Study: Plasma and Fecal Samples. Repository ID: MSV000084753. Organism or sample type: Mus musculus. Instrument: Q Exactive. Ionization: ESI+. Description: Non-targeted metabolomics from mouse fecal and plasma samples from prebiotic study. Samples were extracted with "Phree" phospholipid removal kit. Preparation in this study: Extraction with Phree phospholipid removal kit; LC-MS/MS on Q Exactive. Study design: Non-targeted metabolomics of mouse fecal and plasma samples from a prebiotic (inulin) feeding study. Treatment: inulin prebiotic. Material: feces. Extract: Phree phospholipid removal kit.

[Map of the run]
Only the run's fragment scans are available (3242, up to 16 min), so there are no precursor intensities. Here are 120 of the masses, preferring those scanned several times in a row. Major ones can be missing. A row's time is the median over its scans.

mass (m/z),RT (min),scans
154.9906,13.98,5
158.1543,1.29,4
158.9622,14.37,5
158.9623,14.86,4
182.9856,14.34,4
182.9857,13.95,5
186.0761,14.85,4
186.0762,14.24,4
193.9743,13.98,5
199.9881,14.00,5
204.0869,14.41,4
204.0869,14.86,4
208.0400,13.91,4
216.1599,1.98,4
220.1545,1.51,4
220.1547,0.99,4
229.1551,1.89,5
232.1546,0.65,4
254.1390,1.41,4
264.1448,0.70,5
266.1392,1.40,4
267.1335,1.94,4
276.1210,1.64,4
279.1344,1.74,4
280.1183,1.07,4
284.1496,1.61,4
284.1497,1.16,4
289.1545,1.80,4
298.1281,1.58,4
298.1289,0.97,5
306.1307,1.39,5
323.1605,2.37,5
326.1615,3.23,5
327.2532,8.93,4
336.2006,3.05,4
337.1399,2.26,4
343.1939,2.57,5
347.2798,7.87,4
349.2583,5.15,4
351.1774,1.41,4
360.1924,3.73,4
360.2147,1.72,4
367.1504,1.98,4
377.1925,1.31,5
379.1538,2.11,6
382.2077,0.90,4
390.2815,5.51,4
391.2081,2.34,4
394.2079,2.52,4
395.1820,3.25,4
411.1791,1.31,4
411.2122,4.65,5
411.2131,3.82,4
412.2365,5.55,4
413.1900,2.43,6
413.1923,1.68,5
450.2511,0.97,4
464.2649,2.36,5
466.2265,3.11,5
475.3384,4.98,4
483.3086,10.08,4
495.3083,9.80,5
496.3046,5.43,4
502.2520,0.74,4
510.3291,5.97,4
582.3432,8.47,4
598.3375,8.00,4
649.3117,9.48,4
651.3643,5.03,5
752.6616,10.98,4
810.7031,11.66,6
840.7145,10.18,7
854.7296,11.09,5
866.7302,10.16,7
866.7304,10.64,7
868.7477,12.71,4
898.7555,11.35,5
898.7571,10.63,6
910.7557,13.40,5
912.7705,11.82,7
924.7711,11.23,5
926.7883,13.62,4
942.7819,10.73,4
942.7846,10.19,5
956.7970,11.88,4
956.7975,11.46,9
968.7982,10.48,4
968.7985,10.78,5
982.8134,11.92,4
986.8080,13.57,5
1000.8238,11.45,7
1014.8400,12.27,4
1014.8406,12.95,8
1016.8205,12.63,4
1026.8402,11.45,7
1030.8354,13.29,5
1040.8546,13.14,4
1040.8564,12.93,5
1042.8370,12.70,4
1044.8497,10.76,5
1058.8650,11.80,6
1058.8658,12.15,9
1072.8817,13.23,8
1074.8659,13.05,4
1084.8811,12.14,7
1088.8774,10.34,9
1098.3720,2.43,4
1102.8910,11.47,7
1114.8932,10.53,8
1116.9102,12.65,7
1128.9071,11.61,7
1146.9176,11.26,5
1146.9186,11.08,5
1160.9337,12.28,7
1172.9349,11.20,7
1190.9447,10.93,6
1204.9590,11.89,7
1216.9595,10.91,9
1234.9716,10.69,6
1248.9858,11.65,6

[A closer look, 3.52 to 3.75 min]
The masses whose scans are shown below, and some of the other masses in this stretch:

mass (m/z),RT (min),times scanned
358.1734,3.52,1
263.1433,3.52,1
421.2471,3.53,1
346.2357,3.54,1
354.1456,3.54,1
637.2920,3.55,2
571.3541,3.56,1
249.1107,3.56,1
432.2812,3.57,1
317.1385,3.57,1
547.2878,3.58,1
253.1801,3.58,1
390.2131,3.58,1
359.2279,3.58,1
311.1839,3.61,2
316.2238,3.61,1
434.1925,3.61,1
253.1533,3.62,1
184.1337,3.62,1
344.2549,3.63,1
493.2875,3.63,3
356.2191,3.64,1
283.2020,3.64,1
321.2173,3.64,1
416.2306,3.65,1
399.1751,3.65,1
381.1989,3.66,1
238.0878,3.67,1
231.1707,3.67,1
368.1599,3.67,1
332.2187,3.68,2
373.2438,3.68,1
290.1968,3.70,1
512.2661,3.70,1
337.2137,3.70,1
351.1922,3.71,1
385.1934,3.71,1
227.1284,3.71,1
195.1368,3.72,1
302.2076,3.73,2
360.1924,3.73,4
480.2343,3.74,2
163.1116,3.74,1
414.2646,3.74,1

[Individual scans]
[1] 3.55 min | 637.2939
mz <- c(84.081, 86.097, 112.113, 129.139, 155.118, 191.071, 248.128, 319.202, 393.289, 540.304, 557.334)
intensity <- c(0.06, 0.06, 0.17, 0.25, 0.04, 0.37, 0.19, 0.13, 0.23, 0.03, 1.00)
Low-mass fragments fit 129.139 C7H17N2+, 112.113 C7H14N+, 86.097 C5H12N+, 84.081 C5H10N+. No formula scored well. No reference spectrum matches.

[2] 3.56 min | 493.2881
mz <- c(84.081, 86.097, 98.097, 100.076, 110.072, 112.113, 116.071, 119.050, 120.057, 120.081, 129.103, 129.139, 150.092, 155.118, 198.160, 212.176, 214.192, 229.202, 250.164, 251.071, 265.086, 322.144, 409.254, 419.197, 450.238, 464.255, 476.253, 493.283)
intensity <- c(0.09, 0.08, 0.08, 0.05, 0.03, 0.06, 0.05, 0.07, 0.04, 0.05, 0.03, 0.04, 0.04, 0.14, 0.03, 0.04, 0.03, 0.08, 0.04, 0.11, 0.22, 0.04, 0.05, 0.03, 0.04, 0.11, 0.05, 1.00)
Low-mass fragments fit 155.118 C8H15N2O+, 150.092 C9H12NO+, 129.139 C7H17N2+, 129.103 C6H13N2O+, 120.081 C8H10N+, 116.071 C5H10NO2+, 112.113 C7H14N+, 100.076 C5H10NO+, 98.097 C6H12N+, 86.097 C5H12N+, 84.081 C5H10N+. Possible markers: 120.081 (phenylalanine immonium), 86.097 (leucine or isoleucine immonium), 84.081 (lysine or pipecolate immonium). No formula scored well. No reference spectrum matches.

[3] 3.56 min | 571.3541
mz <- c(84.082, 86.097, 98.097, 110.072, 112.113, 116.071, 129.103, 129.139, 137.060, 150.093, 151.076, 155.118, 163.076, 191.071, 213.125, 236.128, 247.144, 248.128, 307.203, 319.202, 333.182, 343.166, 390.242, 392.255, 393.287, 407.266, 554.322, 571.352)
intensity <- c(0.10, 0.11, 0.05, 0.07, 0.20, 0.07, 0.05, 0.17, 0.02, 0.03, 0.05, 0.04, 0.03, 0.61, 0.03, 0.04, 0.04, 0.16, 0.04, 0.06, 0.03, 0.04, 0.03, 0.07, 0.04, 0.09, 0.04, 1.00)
Low-mass fragments fit 129.139 C7H17N2+, 129.103 C6H13N2O+, 116.071 C5H10NO2+, 112.113 C7H14N+, 98.097 C6H12N+, 86.097 C5H12N+, 84.082 C5H10N+. Possible markers: 86.097 (leucine or isoleucine immonium), 84.082 (lysine or pipecolate immonium). No formula scored well. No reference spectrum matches.

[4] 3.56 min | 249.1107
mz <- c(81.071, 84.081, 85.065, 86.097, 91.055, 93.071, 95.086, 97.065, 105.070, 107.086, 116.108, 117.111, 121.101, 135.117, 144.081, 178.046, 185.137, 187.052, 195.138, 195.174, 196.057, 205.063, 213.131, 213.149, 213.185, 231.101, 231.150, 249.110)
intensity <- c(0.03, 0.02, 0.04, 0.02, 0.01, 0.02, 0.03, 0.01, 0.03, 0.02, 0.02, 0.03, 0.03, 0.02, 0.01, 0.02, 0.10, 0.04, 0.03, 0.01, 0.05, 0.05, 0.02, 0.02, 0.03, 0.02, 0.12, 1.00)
Mass differences fit H2O to 231.101. Low-mass fragments fit 144.081 C10H10N+, 135.117 C10H15+, 121.101 C9H13+, 116.108 C6H14NO+, 107.086 C8H11+, 105.070 C8H9+, 97.065 C6H9O+, 95.086 C7H11+, 93.071 C7H9+, 91.055 C7H7+, 86.097 C5H12N+, 85.065 C5H9O+, 84.081 C5H10N+, 81.071 C6H9+. Possible markers: 86.097 (leucine or isoleucine immonium), 84.081 (lysine or pipecolate immonium). No formula scored well. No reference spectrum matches.

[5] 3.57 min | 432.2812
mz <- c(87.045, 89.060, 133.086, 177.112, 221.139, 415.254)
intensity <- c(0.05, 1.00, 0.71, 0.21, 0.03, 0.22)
Likely Nonaethylene glycol, OCCOCCOCCOCCOCCOCCOCCOCCOCCO (C18H38O10, [M+NH4]+). Estimated probability 0.88. Class: Organooxygen compounds.
Assigned peaks: m/z 87.045 C4H7O2+; m/z 89.060 C4H9O2+; m/z 133.086 C6H13O3+; m/z 177.112 C8H17O4+; m/z 415.254 C18H39O10+ loss of NH3
Chance of each structure for C18H38O10 [M+NH4]+: Nonaethylene glycol, OCCOCCOCCOCCOCCOCCOCCOCCOCCO: 88%; not listed: 12%

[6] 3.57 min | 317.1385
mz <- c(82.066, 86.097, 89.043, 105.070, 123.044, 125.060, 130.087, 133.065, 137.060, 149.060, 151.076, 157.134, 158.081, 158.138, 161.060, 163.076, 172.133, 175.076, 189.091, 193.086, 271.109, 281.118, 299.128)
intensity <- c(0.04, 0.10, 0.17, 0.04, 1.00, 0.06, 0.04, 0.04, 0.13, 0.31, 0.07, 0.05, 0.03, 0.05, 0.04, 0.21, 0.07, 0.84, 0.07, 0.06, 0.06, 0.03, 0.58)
Mass differences fit H2O to 299.128. Low-mass fragments fit 125.060 C7H9O2+, 123.044 C7H7O2+, 86.097 C5H12N+. No formula scored well. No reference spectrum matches.

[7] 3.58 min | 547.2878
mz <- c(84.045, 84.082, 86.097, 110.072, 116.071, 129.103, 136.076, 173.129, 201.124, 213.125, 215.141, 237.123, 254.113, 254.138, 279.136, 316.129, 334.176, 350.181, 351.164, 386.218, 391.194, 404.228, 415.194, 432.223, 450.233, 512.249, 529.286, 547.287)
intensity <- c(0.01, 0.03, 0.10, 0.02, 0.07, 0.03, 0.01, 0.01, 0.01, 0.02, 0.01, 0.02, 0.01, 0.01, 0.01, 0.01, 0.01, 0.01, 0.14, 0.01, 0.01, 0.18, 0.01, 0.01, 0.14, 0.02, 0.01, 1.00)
Low-mass fragments fit 136.076 C8H10NO+, 129.103 C6H13N2O+, 116.071 C5H10NO2+, 86.097 C5H12N+, 84.082 C5H10N+, 84.045 C4H6NO+. Possible markers: 86.097 (leucine or isoleucine immonium), 84.082 (lysine or pipecolate immonium). Ranked ion formulas (unconfirmed): C25H43N2O11+, score 0.10. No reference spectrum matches.

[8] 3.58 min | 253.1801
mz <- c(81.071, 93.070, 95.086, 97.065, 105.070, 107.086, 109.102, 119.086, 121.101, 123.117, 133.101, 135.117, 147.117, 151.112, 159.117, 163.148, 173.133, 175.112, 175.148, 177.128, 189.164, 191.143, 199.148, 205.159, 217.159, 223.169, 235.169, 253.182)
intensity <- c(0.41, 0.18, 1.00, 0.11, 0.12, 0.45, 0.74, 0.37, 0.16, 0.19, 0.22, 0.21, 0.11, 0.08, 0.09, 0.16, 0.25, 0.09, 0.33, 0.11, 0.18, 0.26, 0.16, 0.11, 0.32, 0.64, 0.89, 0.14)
Ion C15H25O3+, likely [M+H]+ of C15H24O3; structure open. Estimated probability 0.87.
Assigned peaks: m/z 81.071 C6H9+ loss of C9H16O3; m/z 93.070 C7H9+ loss of C8H16O3; m/z 95.086 C7H11+ loss of C8H14O3; m/z 97.065 C6H9O+ loss of C9H16O2; m/z 105.070 C8H9+ loss of C7H16O3; m/z 107.086 C8H11+ loss of C7H14O3; m/z 109.102 C8H13+ loss of C7H12O3; m/z 119.086 C9H11+ loss of C6H14O3; m/z 121.101 C9H13+ loss of C6H12O3; m/z 123.117 C9H15+ loss of C6H10O3; m/z 133.101 C10H13+ loss of C5H12O3; m/z 135.117 C10H15+ loss of C5H10O3; m/z 147.117 C11H15+ loss of C4H10O3; m/z 151.112 C10H15O+ loss of C5H10O2; m/z 159.117 C12H15+; m/z 163.148 C12H19+ loss of C3H6O3; m/z 173.133 C13H17+; m/z 175.112 C12H15O+; m/z 175.148 C13H19+ loss of C2H6O3; m/z 177.128 C12H17O+ loss of C3H8O2; m/z 189.164 C14H21+ loss of CH2O2 + H2O; m/z 191.143 C13H19O+ loss of C2H6O2; m/z 199.148 C15H19+ loss of 3 H2O; m/z 205.159 C14H21O+ loss of CH4O2; m/z 217.159 C15H21O+ loss of 2 H2O; m/z 223.169 C14H23O2+ loss of CH2O; m/z 235.169 C15H23O2+ loss of H2O; m/z 253.182 C15H25O3+ (precursor)

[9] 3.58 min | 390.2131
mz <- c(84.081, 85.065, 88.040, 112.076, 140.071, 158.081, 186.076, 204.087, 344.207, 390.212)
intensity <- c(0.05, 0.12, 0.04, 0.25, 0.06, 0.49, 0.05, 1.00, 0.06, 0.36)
The ion is C18H32NO8+. Estimated probability 0.99. Class: Carboxylic acids and derivatives.
Assigned peaks: m/z 84.081 C5H10N+; m/z 85.065 C5H9O+; m/z 88.040 C3H6NO2+; m/z 112.076 C6H10NO+; m/z 140.071 C7H10NO2+; m/z 158.081 C7H12NO3+; m/z 186.076 C8H12NO4+; m/z 204.087 C8H14NO5+ loss of C10H18O3; m/z 344.207 C17H30NO6+ loss of CH2O2; m/z 390.212 C18H32NO8+ (precursor)

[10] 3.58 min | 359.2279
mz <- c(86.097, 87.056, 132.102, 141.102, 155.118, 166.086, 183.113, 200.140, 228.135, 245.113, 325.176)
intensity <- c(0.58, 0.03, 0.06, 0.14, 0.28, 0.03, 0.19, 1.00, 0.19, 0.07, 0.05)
Tentatively Asn-Leu-Ile, CCC(C)C(NC(=O)C(CC(C)C)NC(=O)C(N)CC(N)=O)C(=O)O or a related isomer (C16H30N4O5, [M+H]+). Estimated probability 0.52. Class: Polypeptides.
Assigned peaks: m/z 86.097 C5H12N+; m/z 132.102 C6H14NO2+; m/z 141.102 C7H13N2O+; m/z 155.118 C8H15N2O+; m/z 183.113 C9H15N2O2+ loss of C7H16N2O3; m/z 200.140 C9H18N3O2+ loss of C7H13NO3; m/z 228.135 C10H18N3O3+ loss of C6H13NO2; m/z 245.113 C10H17N2O5+ loss of C6H14N2

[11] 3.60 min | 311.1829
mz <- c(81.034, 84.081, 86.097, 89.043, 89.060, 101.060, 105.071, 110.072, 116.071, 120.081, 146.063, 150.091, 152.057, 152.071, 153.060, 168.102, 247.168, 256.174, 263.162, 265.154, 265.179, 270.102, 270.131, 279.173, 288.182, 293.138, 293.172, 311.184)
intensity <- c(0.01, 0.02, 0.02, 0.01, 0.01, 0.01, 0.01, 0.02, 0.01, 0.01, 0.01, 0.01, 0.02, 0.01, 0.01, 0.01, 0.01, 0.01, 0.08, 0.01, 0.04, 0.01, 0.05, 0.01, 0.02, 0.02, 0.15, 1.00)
Mass differences fit H2O to 293.172. Low-mass fragments fit 120.081 C8H10N+, 116.071 C5H10NO2+, 105.071 C8H9+, 101.060 C5H9O2+, 89.060 C4H9O2+, 86.097 C5H12N+, 84.081 C5H10N+. No formula scored well. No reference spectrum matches.

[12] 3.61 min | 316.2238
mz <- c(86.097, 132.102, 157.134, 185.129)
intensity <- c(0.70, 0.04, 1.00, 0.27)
Ion C15H30N3O4+, likely [M+H]+ of C15H29N3O4; structure open. Estimated probability 0.99.
Assigned peaks: m/z 86.097 C5H12N+; m/z 132.102 C6H14NO2+ loss of C9H16N2O2; m/z 157.134 C8H17N2O+ loss of C7H13NO3; m/z 185.129 C9H17N2O2+ loss of C6H13NO2
Chance of each structure for C15H29N3O4 [M+H]+: Ala-Ile-Ile, CCC(C)C(NC(=O)C(NC(=O)C(C)N)C(C)CC)C(=O)O: 8%; Ala-Ile-Leu, CCC(C)C(NC(=O)C(C)N)C(=O)NC(CC(C)C)C(=O)O: 6%; Ala-Leu-Ile, CCC(C)C(NC(=O)C(CC(C)C)NC(=O)C(C)N)C(=O)O: 5%; Ala-Leu-Leu, CC(C)CC(NC(=O)C(CC(C)C)NC(=O)C(C)N)C(=O)O: 3%; not listed: 78%

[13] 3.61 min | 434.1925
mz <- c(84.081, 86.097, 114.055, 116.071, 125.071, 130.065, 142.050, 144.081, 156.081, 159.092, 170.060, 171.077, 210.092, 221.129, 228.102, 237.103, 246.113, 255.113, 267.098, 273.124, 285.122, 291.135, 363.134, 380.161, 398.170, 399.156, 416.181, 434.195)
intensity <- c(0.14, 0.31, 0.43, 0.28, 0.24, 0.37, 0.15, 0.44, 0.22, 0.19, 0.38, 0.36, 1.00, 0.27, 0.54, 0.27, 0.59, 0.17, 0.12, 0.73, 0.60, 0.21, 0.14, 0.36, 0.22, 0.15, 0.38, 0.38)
Ion C21H28N3O7+, likely [M+H]+ of C21H27N3O7; structure open. Estimated probability 0.95.
Assigned peaks: m/z 84.081 C5H10N+; m/z 86.097 C5H12N+; m/z 114.055 C5H8NO2+; m/z 116.071 C5H10NO2+; m/z 125.071 C6H9N2O+; m/z 130.065 C9H8N+; m/z 142.050 C6H8NO3+; m/z 144.081 C10H10N+; m/z 156.081 C11H10N+; m/z 159.092 C10H11N2+; m/z 170.060 C11H8NO+; m/z 171.077 C7H11N2O3+; m/z 210.092 C14H12NO+; m/z 221.129 C12H17N2O2+; m/z 228.102 C14H14NO2+; m/z 237.103 C15H13N2O+ loss of C6H15NO6; m/z 246.113 C14H16NO3+ loss of C7H12N2O4; m/z 255.113 C15H15N2O2+ loss of C6H13NO5; m/z 267.098 C12H15N2O5+ loss of C9H13NO2; m/z 273.124 C15H17N2O3+ loss of C6H11NO4; m/z 285.122 C13H19NO6+•; m/z 291.135 C15H19N2O4+ loss of C6H9NO3; m/z 363.134 C21H19N2O4+; m/z 380.161 C21H22N3O4+ loss of 3 H2O; m/z 399.156 C21H23N2O6+ loss of H2O + NH3; m/z 416.181 C21H26N3O6+ loss of H2O; m/z 434.195 C21H28N3O7+ (precursor)

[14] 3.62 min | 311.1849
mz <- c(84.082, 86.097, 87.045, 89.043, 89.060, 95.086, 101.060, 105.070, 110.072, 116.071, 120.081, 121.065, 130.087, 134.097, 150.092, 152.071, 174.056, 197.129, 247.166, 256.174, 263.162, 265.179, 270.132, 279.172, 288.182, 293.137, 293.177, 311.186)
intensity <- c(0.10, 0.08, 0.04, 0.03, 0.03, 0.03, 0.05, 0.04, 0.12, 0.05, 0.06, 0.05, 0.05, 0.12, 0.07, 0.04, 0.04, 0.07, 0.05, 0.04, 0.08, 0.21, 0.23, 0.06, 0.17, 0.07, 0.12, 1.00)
Mass differences fit CH2O2 to 265.179. Low-mass fragments fit 150.092 C9H12NO+, 134.097 C9H12N+, 130.087 C6H12NO2+, 121.065 C8H9O+, 120.081 C8H10N+, 116.071 C5H10NO2+, 105.070 C8H9+, 101.060 C5H9O2+, 95.086 C7H11+, 89.060 C4H9O2+, 87.045 C4H7O2+, 86.097 C5H12N+, 84.082 C5H10N+. Possible markers: 120.081 (phenylalanine immonium), 86.097 (leucine or isoleucine immonium), 84.082 (lysine or pipecolate immonium). No formula scored well. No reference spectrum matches.

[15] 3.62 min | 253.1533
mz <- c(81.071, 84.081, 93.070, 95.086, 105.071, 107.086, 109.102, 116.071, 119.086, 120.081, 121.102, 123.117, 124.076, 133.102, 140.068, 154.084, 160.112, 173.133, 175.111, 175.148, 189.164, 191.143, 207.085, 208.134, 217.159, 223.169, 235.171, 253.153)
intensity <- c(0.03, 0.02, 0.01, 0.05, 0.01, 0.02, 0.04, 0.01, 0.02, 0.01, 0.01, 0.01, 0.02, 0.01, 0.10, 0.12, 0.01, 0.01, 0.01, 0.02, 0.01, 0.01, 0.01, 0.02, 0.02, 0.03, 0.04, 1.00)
Ion C11H22N2NaO3+, likely [M+Na]+ of C11H22N2O3; structure open. This ion alone may not settle the call. Estimated probability 0.75.
Assigned peaks: m/z 81.071 C6H9+ loss of C5H13N2NaO3; m/z 84.081 C5H10N+ loss of C6H12NNaO3; m/z 93.070 C7H9+; m/z 95.086 C7H11+ loss of C4H11N2NaO3; m/z 105.071 C8H9+; m/z 107.086 C8H11+; m/z 109.102 C8H13+ loss of C3H9N2NaO3; m/z 116.071 C5H10NO2+ loss of C6H12NNaO; m/z 119.086 C9H11+; m/z 120.081 C8H10N+; m/z 121.102 C9H13+; m/z 123.117 C9H15+ loss of C2H7N2NaO3; m/z 124.076 C7H10NO+; m/z 133.102 C10H13+; m/z 140.068 C5H11NNaO2+ loss of C6H11NO; m/z 154.084 C6H13NNaO2+ loss of C5H9NO; m/z 160.112 C11H14N+; m/z 253.153 C11H22N2NaO3+ (precursor)

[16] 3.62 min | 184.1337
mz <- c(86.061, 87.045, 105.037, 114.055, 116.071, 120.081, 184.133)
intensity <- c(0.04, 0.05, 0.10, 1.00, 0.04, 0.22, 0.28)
The ion is C10H18NO2+. Estimated probability 1.00.
Assigned peaks: m/z 86.061 C4H8NO+ loss of C6H10O; m/z 87.045 C4H7O2+ loss of C6H11N; m/z 114.055 C5H8NO2+ loss of C5H10; m/z 116.071 C5H10NO2+ loss of C5H8; m/z 120.081 C8H10N+; m/z 184.133 C10H18NO2+ (precursor)

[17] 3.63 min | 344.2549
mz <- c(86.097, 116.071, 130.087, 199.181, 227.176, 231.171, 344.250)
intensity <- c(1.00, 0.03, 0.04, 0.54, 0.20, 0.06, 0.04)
Ion C17H34N3O4+, likely [M+H]+ of C17H33N3O4; structure open. Estimated probability 0.99.
Assigned peaks: m/z 86.097 C5H12N+; m/z 199.181 C11H23N2O+ loss of C6H11NO3; m/z 227.176 C12H23N2O2+ loss of C5H11NO2; m/z 231.171 C11H23N2O3+ loss of C6H11NO
Chance of each structure for C17H33N3O4 [M+H]+: Ile-Ile-Val, CCC(C)C(N)C(=O)NC(C(=O)NC(C(=O)O)C(C)C)C(C)CC: 18%; Leu-Ile-Val, CCC(C)C(NC(=O)C(N)CC(C)C)C(=O)NC(C(=O)O)C(C)C: 7%; Ile-Leu-Val, CCC(C)C(N)C(=O)NC(CC(C)C)C(=O)NC(C(=O)O)C(C)C: 7%; Leu-Leu-Val, CC(C)CC(N)C(=O)NC(CC(C)C)C(=O)NC(C(=O)O)C(C)C: 5%; not listed: 63%

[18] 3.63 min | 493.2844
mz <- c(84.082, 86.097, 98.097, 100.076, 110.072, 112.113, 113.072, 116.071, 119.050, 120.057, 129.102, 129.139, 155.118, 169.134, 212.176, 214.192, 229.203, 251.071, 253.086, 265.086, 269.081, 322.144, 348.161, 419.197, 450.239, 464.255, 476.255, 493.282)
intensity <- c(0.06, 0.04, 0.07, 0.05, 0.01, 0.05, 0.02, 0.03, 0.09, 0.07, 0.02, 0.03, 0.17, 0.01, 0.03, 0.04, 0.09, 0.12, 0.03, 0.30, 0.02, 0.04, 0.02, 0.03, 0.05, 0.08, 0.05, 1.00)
Tentatively O=C1C2c3cc(ccc3OC2c2ccc(O)cc2)C2CC(O)=NCCCN1CCCCNCCCN2 or a related isomer (C28H36N4O4, [M+H]+). Estimated probability 0.52. Class: 2-arylbenzofuran flavonoids.
Assigned peaks: m/z 84.082 C5H10N+; m/z 86.097 C5H12N+; m/z 98.097 C6H12N+; m/z 100.076 C5H10NO+; m/z 110.072 C5H8N3+; m/z 112.113 C7H14N+; m/z 113.072 C5H9N2O+; m/z 116.071 C5H10NO2+; m/z 119.050 C8H7O+; m/z 120.057 C8H8O+•; m/z 129.102 C6H13N2O+; m/z 129.139 C7H17N2+; m/z 155.118 C8H15N2O+; m/z 169.134 C9H17N2O+; m/z 212.176 C11H22N3O+; m/z 214.192 C11H24N3O+; m/z 229.203 C11H25N4O+; m/z 251.071 C16H11O3+; m/z 253.086 C16H13O3+; m/z 265.086 C17H13O3+; m/z 269.081 C16H13O4+; m/z 322.144 C20H20NO3+ loss of C8H17N3O; m/z 348.161 C22H22NO3+ loss of C6H15N3O; m/z 419.197 C25H27N2O4+ loss of C3H10N2; m/z 450.239 C26H32N3O4+ loss of C2H5N; m/z 464.255 C27H34N3O4+ loss of CH3N; m/z 476.255 C28H34N3O4+ loss of NH3; m/z 493.282 C28H37N4O4+ (precursor)
Chance of each structure for C28H36N4O4 [M+H]+: O=C1C2c3cc(ccc3OC2c2ccc(O)cc2)C2CC(O)=NCCCN1CCCCNCCCN2: 35%; O=C1CC2NCCCNCCCCN(CCCN1)C(=O)C=Cc1ccc(O)c(c1)Oc1ccc2cc1: 12%; O=C1CC2NCCCNCCCCN(CCCN1)C(=O)C1c3c(cccc32)OC1c1ccc(O)cc1: 11%; O=C1CC2NCCCCNCCCN(CCCN1)C(=O)C1c3cc2ccc3OC1c1ccc(O)cc1: 6%; not listed: 36%

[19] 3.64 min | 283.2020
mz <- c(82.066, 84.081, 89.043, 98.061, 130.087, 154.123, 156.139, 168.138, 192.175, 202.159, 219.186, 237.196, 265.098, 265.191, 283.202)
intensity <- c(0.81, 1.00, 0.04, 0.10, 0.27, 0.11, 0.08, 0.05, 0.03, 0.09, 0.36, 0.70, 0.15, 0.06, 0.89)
The ion is C15H27N2O3+. Estimated probability 0.96. Class: Carboxylic acids and derivatives.
Assigned peaks: m/z 82.066 C5H8N+; m/z 84.081 C5H10N+ loss of C10H17NO3; m/z 98.061 C5H8NO+ loss of C10H19NO2; m/z 130.087 C6H12NO2+ loss of C9H15NO; m/z 154.123 C9H16NO+ loss of C6H11NO2; m/z 156.139 C9H18NO+ loss of C6H9NO2; m/z 168.138 C10H18NO+ loss of C5H9NO2; m/z 202.159 C14H20N+; m/z 219.186 C14H23N2+ loss of CH2O2 + H2O; m/z 237.196 C14H25N2O+ loss of CH2O2; m/z 265.191 C15H25N2O2+ loss of H2O; m/z 283.202 C15H27N2O3+ (precursor)

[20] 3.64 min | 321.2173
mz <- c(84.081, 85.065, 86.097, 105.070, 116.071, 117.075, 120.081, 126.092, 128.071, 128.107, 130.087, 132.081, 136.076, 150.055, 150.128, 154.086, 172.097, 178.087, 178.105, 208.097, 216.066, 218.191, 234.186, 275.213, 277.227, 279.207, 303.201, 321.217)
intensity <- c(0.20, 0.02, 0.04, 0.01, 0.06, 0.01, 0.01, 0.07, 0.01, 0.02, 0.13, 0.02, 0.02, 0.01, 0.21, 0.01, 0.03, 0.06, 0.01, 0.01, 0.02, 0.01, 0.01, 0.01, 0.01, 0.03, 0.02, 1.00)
Ion C18H29N2O3+, likely [M+H]+ of C18H28N2O3; structure open. Estimated probability 0.97. Class: Carboxylic acids and derivatives.
Assigned peaks: m/z 84.081 C5H10N+; m/z 85.065 C5H9O+; m/z 86.097 C5H12N+; m/z 105.070 C8H9+; m/z 116.071 C5H10NO2+; m/z 120.081 C8H10N+; m/z 126.092 C7H12NO+ loss of C11H17NO2; m/z 128.071 C6H10NO2+ loss of C12H19NO; m/z 128.107 C7H14NO+ loss of C11H15NO2; m/z 130.087 C6H12NO2+ loss of C12H17NO; m/z 132.081 C9H10N+ loss of C9H19NO3; m/z 136.076 C8H10NO+ loss of C10H19NO2; m/z 150.055 C8H8NO2+ loss of C10H21NO; m/z 150.128 C10H16N+ loss of C8H13NO3; m/z 154.086 C8H12NO2+ loss of C10H17NO; m/z 172.097 C8H14NO3+ loss of C10H15N; m/z 178.087 C10H12NO2+ loss of C8H17NO; m/z 208.097 C11H14NO3+ loss of C7H15N; m/z 218.191 C15H24N+ loss of C3H5NO3; m/z 234.186 C15H24NO+ loss of C3H5NO2; m/z 277.227 C17H29N2O+ loss of CO2; m/z 279.207 C16H27N2O2+ loss of C2H2O; m/z 321.217 C18H29N2O3+ (precursor)

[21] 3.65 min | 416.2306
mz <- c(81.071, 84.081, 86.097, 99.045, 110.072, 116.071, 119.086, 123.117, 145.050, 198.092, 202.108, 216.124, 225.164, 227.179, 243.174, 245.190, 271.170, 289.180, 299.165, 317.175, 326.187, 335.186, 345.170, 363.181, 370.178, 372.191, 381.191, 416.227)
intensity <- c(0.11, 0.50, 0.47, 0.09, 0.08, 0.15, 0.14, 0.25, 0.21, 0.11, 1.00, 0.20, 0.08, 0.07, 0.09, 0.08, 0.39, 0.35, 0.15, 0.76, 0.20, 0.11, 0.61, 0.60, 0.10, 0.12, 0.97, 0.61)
The ion is C20H34NO8+. Estimated probability 0.99.
Assigned peaks: m/z 81.071 C6H9+; m/z 99.045 C5H7O2+; m/z 119.086 C9H11+; m/z 123.117 C9H15+; m/z 145.050 C6H9O4+; m/z 198.092 C13H12NO+; m/z 202.108 C9H16NO4+; m/z 216.124 C10H18NO4+; m/z 225.164 C17H21+; m/z 227.179 C17H23+; m/z 243.174 C17H23O+; m/z 245.190 C17H25O+ loss of C3H9NO7; m/z 271.170 C18H23O2+; m/z 289.180 C18H25O3+; m/z 299.165 C19H23O3+; m/z 317.175 C19H25O4+; m/z 335.186 C19H27O5+; m/z 345.170 C20H25O5+; m/z 363.181 C20H27O6+ loss of 2 H2O + NH3; m/z 381.191 C20H29O7+ loss of H2O + NH3; m/z 416.227 C20H34NO8+ (precursor)

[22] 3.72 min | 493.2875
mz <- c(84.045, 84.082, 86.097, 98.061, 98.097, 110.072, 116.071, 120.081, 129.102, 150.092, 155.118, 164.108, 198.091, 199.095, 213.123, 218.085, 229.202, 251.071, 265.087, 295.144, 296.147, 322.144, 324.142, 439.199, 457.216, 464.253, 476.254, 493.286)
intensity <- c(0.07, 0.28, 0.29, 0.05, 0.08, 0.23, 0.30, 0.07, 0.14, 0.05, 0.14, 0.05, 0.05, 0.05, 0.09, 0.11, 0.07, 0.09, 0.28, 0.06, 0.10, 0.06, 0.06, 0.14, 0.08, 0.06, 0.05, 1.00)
Low-mass fragments fit 164.108 C10H14NO+, 155.118 C8H15N2O+, 150.092 C9H12NO+, 129.102 C6H13N2O+, 120.081 C8H10N+, 116.071 C5H10NO2+, 98.097 C6H12N+, 98.061 C5H8NO+, 86.097 C5H12N+, 84.082 C5H10N+, 84.045 C4H6NO+. Possible markers: 120.081 (phenylalanine immonium), 86.097 (leucine or isoleucine immonium), 84.082 (lysine or pipecolate immonium). Ranked ion formulas (unconfirmed): C21H41N4O9+, score 0.09. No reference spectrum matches.

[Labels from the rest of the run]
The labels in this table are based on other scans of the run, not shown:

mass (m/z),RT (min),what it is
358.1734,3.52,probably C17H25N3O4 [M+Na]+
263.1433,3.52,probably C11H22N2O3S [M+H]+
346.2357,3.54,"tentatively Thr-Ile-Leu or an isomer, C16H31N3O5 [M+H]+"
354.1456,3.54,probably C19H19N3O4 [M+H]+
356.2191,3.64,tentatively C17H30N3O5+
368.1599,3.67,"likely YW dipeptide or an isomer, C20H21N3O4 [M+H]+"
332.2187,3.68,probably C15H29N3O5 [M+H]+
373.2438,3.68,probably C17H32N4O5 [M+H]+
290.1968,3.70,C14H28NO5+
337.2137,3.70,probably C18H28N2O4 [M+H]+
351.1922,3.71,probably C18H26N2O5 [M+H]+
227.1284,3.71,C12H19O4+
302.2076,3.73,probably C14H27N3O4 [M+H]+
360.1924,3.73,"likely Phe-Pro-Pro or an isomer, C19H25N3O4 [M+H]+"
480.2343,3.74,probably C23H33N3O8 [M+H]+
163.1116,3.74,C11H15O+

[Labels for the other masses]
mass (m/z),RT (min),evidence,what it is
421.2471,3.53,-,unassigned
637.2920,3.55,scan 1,unassigned
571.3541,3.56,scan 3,unassigned
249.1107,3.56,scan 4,unassigned
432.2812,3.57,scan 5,"likely Nonaethylene glycol, C18H38O10 [M+NH4]+, usually a lab contaminant"
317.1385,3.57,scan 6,unassigned
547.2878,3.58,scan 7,unassigned
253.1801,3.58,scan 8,probably C15H24O3 [M+H]+
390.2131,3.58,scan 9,C18H32NO8+
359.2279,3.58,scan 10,"tentatively Asn-Leu-Ile or an isomer, C16H30N4O5 [M+H]+"
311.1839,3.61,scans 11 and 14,unassigned
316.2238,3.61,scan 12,probably C15H29N3O4 [M+H]+
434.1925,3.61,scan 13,probably C21H27N3O7 [M+H]+
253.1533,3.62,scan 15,probably C11H22N2O3 [M+Na]+
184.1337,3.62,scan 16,C10H18NO2+
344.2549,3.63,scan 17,probably C17H33N3O4 [M+H]+
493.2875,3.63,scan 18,"tentatively O=C1C2c3cc(ccc3OC2c2ccc(O)cc2)C2CC(O)=NCCCN1CCCCNCCCN2 or an isomer, C28H36N4O4 [M+H]+"
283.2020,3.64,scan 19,C15H27N2O3+
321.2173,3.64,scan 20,probably C18H28N2O3 [M+H]+
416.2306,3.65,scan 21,C20H34NO8+
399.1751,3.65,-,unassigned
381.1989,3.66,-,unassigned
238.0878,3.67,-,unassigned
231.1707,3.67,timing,probably [M+H]+ of the molecule that gives 253.1533 (C11H22N2O3)
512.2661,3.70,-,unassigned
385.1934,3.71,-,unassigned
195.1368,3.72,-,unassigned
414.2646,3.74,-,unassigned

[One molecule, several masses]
- At 3.62 min, 2 masses probably come from one molecule, C11H22N2O3: 253.1533 [M+Na]+ and 231.1707 [M+H]+.